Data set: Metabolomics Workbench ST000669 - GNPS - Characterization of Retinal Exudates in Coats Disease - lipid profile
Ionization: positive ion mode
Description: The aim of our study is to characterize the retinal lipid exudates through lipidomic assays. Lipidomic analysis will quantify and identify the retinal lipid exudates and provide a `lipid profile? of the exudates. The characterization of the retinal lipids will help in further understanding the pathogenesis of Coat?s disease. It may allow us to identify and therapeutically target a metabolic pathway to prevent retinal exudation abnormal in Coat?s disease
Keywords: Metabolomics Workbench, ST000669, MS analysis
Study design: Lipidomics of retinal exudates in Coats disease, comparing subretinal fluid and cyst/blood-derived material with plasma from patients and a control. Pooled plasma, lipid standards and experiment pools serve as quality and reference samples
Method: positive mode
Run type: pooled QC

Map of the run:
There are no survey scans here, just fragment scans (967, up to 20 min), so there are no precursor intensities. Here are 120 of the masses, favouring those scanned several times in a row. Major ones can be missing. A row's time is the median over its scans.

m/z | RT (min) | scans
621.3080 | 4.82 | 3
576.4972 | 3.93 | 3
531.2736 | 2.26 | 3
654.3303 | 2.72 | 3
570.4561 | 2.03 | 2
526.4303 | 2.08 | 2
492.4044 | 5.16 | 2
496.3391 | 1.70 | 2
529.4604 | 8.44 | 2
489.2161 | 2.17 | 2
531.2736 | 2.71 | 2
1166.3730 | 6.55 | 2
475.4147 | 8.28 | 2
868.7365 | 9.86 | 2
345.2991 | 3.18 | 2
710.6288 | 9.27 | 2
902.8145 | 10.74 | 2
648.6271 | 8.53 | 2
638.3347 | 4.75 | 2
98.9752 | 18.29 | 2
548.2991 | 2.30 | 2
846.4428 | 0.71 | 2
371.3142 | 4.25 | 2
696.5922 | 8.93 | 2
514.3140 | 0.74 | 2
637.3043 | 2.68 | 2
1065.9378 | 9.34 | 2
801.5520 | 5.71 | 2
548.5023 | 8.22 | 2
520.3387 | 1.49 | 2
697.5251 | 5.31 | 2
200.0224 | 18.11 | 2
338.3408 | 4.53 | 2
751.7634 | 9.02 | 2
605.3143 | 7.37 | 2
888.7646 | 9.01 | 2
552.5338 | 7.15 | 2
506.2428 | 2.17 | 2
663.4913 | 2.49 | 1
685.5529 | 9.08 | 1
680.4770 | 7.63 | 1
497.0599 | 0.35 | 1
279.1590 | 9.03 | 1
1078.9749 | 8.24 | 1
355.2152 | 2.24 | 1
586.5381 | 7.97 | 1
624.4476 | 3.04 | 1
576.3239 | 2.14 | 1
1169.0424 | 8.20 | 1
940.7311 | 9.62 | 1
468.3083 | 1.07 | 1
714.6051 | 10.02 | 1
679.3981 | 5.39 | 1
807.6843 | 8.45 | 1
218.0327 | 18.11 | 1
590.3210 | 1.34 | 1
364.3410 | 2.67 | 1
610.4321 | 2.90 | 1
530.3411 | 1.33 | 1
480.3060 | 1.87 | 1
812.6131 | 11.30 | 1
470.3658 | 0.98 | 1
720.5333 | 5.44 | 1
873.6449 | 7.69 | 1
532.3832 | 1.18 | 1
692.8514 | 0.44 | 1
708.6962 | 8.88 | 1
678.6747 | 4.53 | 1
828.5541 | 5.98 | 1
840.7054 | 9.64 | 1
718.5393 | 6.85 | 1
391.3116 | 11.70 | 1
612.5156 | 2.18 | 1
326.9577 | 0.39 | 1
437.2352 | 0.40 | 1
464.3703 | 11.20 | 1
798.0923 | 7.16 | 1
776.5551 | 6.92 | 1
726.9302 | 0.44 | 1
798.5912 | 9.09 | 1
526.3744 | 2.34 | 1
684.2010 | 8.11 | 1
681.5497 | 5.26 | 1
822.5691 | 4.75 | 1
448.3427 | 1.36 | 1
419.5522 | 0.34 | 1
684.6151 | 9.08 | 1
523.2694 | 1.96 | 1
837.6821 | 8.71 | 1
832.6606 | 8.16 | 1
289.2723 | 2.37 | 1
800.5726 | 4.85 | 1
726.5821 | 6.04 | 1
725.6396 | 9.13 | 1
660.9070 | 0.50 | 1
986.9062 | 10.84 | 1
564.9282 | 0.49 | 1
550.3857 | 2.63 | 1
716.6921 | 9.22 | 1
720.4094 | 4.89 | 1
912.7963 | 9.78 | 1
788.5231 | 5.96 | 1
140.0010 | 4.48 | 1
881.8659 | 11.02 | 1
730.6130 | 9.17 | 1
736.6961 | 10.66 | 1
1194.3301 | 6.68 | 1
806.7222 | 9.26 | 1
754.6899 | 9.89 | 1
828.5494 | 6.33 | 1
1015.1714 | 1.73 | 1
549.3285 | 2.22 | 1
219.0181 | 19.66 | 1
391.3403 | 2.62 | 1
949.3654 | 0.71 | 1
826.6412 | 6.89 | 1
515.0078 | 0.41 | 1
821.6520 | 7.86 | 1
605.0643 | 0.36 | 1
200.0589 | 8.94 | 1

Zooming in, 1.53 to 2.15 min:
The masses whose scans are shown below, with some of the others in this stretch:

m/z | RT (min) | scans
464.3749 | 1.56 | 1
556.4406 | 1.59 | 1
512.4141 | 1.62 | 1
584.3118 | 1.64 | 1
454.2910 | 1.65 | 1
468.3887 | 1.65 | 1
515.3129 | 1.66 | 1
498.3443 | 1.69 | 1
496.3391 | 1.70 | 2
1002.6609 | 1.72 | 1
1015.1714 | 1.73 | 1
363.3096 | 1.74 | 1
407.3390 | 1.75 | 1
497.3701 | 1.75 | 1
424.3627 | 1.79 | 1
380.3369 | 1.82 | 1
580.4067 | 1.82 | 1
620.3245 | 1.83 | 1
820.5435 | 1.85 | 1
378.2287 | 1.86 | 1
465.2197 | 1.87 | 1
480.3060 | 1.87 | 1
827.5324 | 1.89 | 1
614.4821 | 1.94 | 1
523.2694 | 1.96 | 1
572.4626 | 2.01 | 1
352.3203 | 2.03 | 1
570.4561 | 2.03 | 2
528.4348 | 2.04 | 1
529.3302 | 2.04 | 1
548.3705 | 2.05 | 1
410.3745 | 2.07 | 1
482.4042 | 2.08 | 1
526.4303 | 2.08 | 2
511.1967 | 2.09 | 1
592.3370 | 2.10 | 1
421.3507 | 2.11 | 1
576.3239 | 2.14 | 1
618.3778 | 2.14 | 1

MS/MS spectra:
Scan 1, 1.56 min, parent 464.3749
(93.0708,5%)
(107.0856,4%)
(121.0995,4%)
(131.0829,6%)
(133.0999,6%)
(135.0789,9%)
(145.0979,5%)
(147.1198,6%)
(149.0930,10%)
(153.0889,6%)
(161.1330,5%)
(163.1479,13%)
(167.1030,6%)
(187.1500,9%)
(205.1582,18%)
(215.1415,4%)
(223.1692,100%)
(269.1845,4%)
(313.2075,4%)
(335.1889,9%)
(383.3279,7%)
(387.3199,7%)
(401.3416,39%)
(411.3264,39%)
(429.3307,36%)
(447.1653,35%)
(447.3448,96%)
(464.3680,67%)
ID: Formula candidates: C28H50NO4+ 0.58. Assuming C28H50NO4+: assigned ions: 447.3448 C28H47O4+, 411.3264 C28H43O2+, 401.3416 C27H45O2+, 383.3279 C27H43O+, 223.1692 C14H23O2+, 215.1415 C15H19O+, 205.1582 C14H21O+, 163.1479 C12H19+, 161.1330 C12H17+, 133.0999 C10H13+, 107.0856 C8H11+, 93.0708 C7H9+.

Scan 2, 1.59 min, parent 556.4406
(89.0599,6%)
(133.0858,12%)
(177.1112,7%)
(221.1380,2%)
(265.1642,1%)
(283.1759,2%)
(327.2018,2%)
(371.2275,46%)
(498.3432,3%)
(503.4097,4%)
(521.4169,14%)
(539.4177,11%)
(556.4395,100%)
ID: [M+NH4]+ of C28H58O9; a weak lead is Octaethylene glycol monododecyl ether, CCCCCCCCCCCCOCCOCCOCCOCCOCCOCCOCCOCCO or something close to it. Class: Organooxygen compounds.
Annotated peaks: m/z 89.0599 C4H9O2+ | m/z 133.0858 C6H13O3+ | m/z 177.1112 C8H17O4+ | m/z 221.1380 C10H21O5+ | m/z 327.2018 C14H31O8+ | m/z 371.2275 C16H35O9+ | m/z 539.4177 C28H59O9+ (NH3 lost) | m/z 556.4395 C28H62NO9+ (precursor)

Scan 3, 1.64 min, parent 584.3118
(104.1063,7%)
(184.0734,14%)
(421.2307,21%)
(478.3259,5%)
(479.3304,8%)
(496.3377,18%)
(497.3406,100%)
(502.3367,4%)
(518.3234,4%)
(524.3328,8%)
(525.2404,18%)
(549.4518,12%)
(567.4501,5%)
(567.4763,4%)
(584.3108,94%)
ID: Mass differences fit C3H9N to 525.2404. By mass alone: 104.1063 C5H14NO+.

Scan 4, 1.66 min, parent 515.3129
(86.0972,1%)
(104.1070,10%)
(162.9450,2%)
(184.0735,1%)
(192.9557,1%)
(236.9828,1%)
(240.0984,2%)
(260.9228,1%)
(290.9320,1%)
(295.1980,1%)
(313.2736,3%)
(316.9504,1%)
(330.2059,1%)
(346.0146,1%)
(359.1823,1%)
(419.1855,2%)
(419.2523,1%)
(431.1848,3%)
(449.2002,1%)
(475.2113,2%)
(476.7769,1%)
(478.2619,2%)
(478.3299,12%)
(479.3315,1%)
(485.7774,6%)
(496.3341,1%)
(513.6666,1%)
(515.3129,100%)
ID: By mass alone: 104.1070 C5H14NO+, 86.0972 C5H12N+. Possible markers: 104.1070 (choline).

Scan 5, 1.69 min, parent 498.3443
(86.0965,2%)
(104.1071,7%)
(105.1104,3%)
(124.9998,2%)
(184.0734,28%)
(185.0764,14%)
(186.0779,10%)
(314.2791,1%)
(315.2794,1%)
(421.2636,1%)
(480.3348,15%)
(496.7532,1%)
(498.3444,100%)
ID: Ion formula probably C24H51NO7P+. What was isolated is the M+2 isotope of that ion.

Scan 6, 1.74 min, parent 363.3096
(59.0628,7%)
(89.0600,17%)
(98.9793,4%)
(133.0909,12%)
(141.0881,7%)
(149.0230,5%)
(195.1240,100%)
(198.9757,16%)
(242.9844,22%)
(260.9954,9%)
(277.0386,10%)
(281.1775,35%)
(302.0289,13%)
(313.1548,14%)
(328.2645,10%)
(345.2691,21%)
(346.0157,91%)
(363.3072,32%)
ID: C20H43O5+; most likely C20H42O5 as [M+H]+. No structure assigned.

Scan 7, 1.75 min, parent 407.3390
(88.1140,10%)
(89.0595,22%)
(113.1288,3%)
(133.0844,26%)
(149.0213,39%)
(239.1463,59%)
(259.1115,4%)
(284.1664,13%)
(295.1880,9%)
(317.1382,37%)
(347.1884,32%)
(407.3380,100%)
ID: Ion formula probably C22H47O6+. A better scan would help confirm this.

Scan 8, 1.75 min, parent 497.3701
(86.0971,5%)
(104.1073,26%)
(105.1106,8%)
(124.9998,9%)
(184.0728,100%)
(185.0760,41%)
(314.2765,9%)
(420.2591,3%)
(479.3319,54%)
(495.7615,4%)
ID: By mass alone: 104.1073 C5H14NO+, 86.0971 C5H12N+. Possible markers: 104.1073 (choline).

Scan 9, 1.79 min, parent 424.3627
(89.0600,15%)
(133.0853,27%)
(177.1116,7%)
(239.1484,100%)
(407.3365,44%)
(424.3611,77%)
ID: Likely Laureth-5, CCCCCCCCCCCCOCCOCCOCCOCCOCCO or a close isomer (C22H46O6, [M+NH4]+). Class: Organooxygen compounds.
Annotated peaks: m/z 239.1484 C10H23O6+ | m/z 407.3365 C22H47O6+ (NH3 lost) | m/z 424.3611 C22H50NO6+ (precursor)

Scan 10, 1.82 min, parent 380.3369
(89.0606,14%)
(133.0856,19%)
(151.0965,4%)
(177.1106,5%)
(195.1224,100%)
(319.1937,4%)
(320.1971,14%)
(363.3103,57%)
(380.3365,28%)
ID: Appears at about the same time as scan 6, and the two masses fit one molecule, C20H42O5, as [M+H]+ there and [M+NH4]+ here. Likely 3,6,9,12-Tetraoxatetracosan-1-ol, CCCCCCCCCCCCOCCOCCOCCOCCO or a close isomer (C20H42O5, [M+NH4]+). Class: Organooxygen compounds.
Annotated peaks: m/z 151.0965 C6H15O4+ | m/z 195.1224 C8H19O5+ | m/z 363.3103 C20H43O5+ (NH3 lost) | m/z 380.3365 C20H46NO5+ (precursor)

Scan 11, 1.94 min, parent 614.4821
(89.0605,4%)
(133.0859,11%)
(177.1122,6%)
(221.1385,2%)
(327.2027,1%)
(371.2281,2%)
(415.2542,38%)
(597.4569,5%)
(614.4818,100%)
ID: C31H68NO10+; most likely C31H64O10 as [M+NH4]+. No structure assigned.
Annotated peaks: m/z 89.0605 C4H9O2+ | m/z 133.0859 C6H13O3+ | m/z 177.1122 C8H17O4+ | m/z 221.1385 C10H21O5+ | m/z 371.2281 C16H35O9+ | m/z 415.2542 C18H39O10+ | m/z 597.4569 C31H65O10+ (NH3 lost) | m/z 614.4818 C31H68NO10+ (precursor)
Possible structures for C31H64O10 [M+NH4]+ (probability): CCCCCCCCCCCCCOCCOCCOCCOCCOCCOCCOCCOCCOCCO: 0.05 | CCCCCCCC(CCCCC)OCCOCCOCCOCCOCCOCCOCCOCCOCCO: 0.05 | CCCCCCCCCCCC(C)OCCOCCOCCOCCOCCOCCOCCOCCOCCO (in silico): 0.03 | not listed: 0.87

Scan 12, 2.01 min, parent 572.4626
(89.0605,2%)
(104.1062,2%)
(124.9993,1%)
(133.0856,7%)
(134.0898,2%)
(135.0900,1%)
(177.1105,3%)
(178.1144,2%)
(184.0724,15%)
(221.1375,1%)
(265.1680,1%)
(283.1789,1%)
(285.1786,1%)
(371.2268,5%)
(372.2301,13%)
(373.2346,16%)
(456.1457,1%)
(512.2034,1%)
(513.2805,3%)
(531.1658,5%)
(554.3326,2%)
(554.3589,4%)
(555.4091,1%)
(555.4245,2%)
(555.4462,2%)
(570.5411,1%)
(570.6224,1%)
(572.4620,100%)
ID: By mass alone: 104.1062 C5H14NO+, 89.0605 C4H9O2+. Possible markers: 89.0605 (polyethylene glycol unit).

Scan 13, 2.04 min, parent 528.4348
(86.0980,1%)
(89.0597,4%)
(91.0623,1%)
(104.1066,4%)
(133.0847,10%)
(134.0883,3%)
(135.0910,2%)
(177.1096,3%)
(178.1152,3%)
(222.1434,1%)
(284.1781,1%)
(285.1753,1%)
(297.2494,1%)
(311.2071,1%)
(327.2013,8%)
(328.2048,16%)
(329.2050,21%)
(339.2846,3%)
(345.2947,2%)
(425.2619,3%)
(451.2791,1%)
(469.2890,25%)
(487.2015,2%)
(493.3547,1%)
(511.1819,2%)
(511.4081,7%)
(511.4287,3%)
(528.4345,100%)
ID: Mass differences fit NH3 to 511.4081. By mass alone: 135.0910 C8H11N2+, 104.1066 C5H14NO+, 89.0597 C4H9O2+. Possible markers: 104.1066 (choline), 89.0597 (polyethylene glycol unit).

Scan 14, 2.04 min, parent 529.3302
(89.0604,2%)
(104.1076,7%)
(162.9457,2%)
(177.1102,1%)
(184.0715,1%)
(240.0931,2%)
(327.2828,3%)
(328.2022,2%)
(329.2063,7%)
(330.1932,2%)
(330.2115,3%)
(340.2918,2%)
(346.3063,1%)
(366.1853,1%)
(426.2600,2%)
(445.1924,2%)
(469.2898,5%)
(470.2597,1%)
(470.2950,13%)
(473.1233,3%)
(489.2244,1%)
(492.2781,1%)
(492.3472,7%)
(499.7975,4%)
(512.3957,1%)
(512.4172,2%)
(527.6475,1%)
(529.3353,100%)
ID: By mass alone: 104.1076 C5H14NO+, 89.0604 C4H9O2+. Possible markers: 104.1076 (choline), 89.0604 (polyethylene glycol unit).

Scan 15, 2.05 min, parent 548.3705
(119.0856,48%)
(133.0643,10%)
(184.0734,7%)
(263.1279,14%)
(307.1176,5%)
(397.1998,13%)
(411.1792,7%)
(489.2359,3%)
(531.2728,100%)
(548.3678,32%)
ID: Ion formula C28H55NO7P+; adduct and structure open.

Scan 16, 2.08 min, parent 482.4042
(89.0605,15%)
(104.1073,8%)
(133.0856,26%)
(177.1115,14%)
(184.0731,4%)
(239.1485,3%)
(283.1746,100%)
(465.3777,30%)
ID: Mass differences fit NH3 to 465.3777. By mass alone: 104.1073 C5H14NO+, 89.0605 C4H9O2+. Possible markers: 89.0605 (polyethylene glycol unit).

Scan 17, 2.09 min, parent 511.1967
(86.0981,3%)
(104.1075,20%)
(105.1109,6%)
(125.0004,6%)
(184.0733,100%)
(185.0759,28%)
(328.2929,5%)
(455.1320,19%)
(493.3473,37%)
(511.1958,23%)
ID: Mass differences fit C4H8 to 455.1320. By mass alone: 104.1075 C5H14NO+. Possible markers: 104.1075 (choline).

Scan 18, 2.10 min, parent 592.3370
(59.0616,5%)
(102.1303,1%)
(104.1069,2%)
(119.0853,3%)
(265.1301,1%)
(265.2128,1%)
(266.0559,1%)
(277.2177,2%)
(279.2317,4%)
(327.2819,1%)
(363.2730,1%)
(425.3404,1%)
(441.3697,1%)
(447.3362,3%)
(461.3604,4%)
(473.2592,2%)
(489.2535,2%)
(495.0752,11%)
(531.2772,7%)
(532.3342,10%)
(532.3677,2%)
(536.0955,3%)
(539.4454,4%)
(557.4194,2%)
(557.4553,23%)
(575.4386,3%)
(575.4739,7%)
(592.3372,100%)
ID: By mass alone: 119.0853 C9H11+, 104.1069 C5H14NO+.

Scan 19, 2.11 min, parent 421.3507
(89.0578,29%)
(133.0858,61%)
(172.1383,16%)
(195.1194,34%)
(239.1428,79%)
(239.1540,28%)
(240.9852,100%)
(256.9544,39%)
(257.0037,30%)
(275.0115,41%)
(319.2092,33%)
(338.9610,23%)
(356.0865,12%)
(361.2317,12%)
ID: Ion formula C23H49O6+; adduct and structure open. A better scan would help confirm this.

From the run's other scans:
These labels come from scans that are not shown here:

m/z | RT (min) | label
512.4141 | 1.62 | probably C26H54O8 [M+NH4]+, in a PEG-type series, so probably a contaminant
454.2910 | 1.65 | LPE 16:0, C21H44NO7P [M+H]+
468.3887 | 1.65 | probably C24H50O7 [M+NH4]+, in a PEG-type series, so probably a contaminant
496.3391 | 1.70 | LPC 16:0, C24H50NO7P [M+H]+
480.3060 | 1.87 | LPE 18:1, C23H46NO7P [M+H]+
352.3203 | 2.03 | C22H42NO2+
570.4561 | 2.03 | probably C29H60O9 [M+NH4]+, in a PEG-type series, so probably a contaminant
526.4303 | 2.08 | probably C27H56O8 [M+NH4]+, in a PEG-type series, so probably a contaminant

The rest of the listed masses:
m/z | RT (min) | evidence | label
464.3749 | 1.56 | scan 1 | unknown
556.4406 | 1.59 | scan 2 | tentatively Octaethylene glycol monododecyl ether or an isomer, C28H58O9 [M+NH4]+, usually a lab contaminant
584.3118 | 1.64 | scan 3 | unknown
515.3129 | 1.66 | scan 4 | unknown
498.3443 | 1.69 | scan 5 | perhaps an isotope peak of C24H51NO7P+
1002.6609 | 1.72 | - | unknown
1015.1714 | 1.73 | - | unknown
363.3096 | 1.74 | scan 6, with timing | probably [M+H]+ of the molecule that gives 380.3369 (likely 3,6,9,12-Tetraoxatetracosan-1-ol or an isomer), usually a lab contaminant
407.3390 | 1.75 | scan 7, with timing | probably [M+H]+ of the molecule that gives 424.3627 (likely Laureth-5 or an isomer), usually a lab contaminant
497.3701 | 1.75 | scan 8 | unknown
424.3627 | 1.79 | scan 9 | likely Laureth-5 or an isomer, C22H46O6 [M+NH4]+, usually a lab contaminant
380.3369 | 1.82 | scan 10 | likely 3,6,9,12-Tetraoxatetracosan-1-ol or an isomer, C20H42O5 [M+NH4]+, usually a lab contaminant
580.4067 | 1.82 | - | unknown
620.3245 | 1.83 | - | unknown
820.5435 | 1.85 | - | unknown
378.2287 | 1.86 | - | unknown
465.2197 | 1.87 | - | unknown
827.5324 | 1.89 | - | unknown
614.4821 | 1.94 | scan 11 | probably C31H64O10 [M+NH4]+, in a PEG-type series, so probably a contaminant
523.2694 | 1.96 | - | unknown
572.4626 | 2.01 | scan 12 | unknown
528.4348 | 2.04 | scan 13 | unknown
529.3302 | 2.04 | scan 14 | unknown
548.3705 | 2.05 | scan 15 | probably C28H55NO7P+
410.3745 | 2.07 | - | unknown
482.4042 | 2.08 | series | likely a PEG-type polymer or detergent, one of a series with steps of C2H4O
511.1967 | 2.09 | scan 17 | unknown
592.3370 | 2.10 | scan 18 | unknown
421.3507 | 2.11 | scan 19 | probably C23H49O6+
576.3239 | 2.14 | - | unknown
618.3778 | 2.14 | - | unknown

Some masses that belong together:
- At 1.79 min, 2 masses probably come from one molecule, likely Laureth-5 or an isomer (C22H46O6), usually a lab contaminant: 424.3627 [M+NH4]+ and 407.3390 [M+H]+.
- At 1.82 min, 2 masses probably come from one molecule, likely 3,6,9,12-Tetraoxatetracosan-1-ol or an isomer (C20H42O5), usually a lab contaminant: 380.3369 [M+NH4]+ and 363.3096 [M+H]+.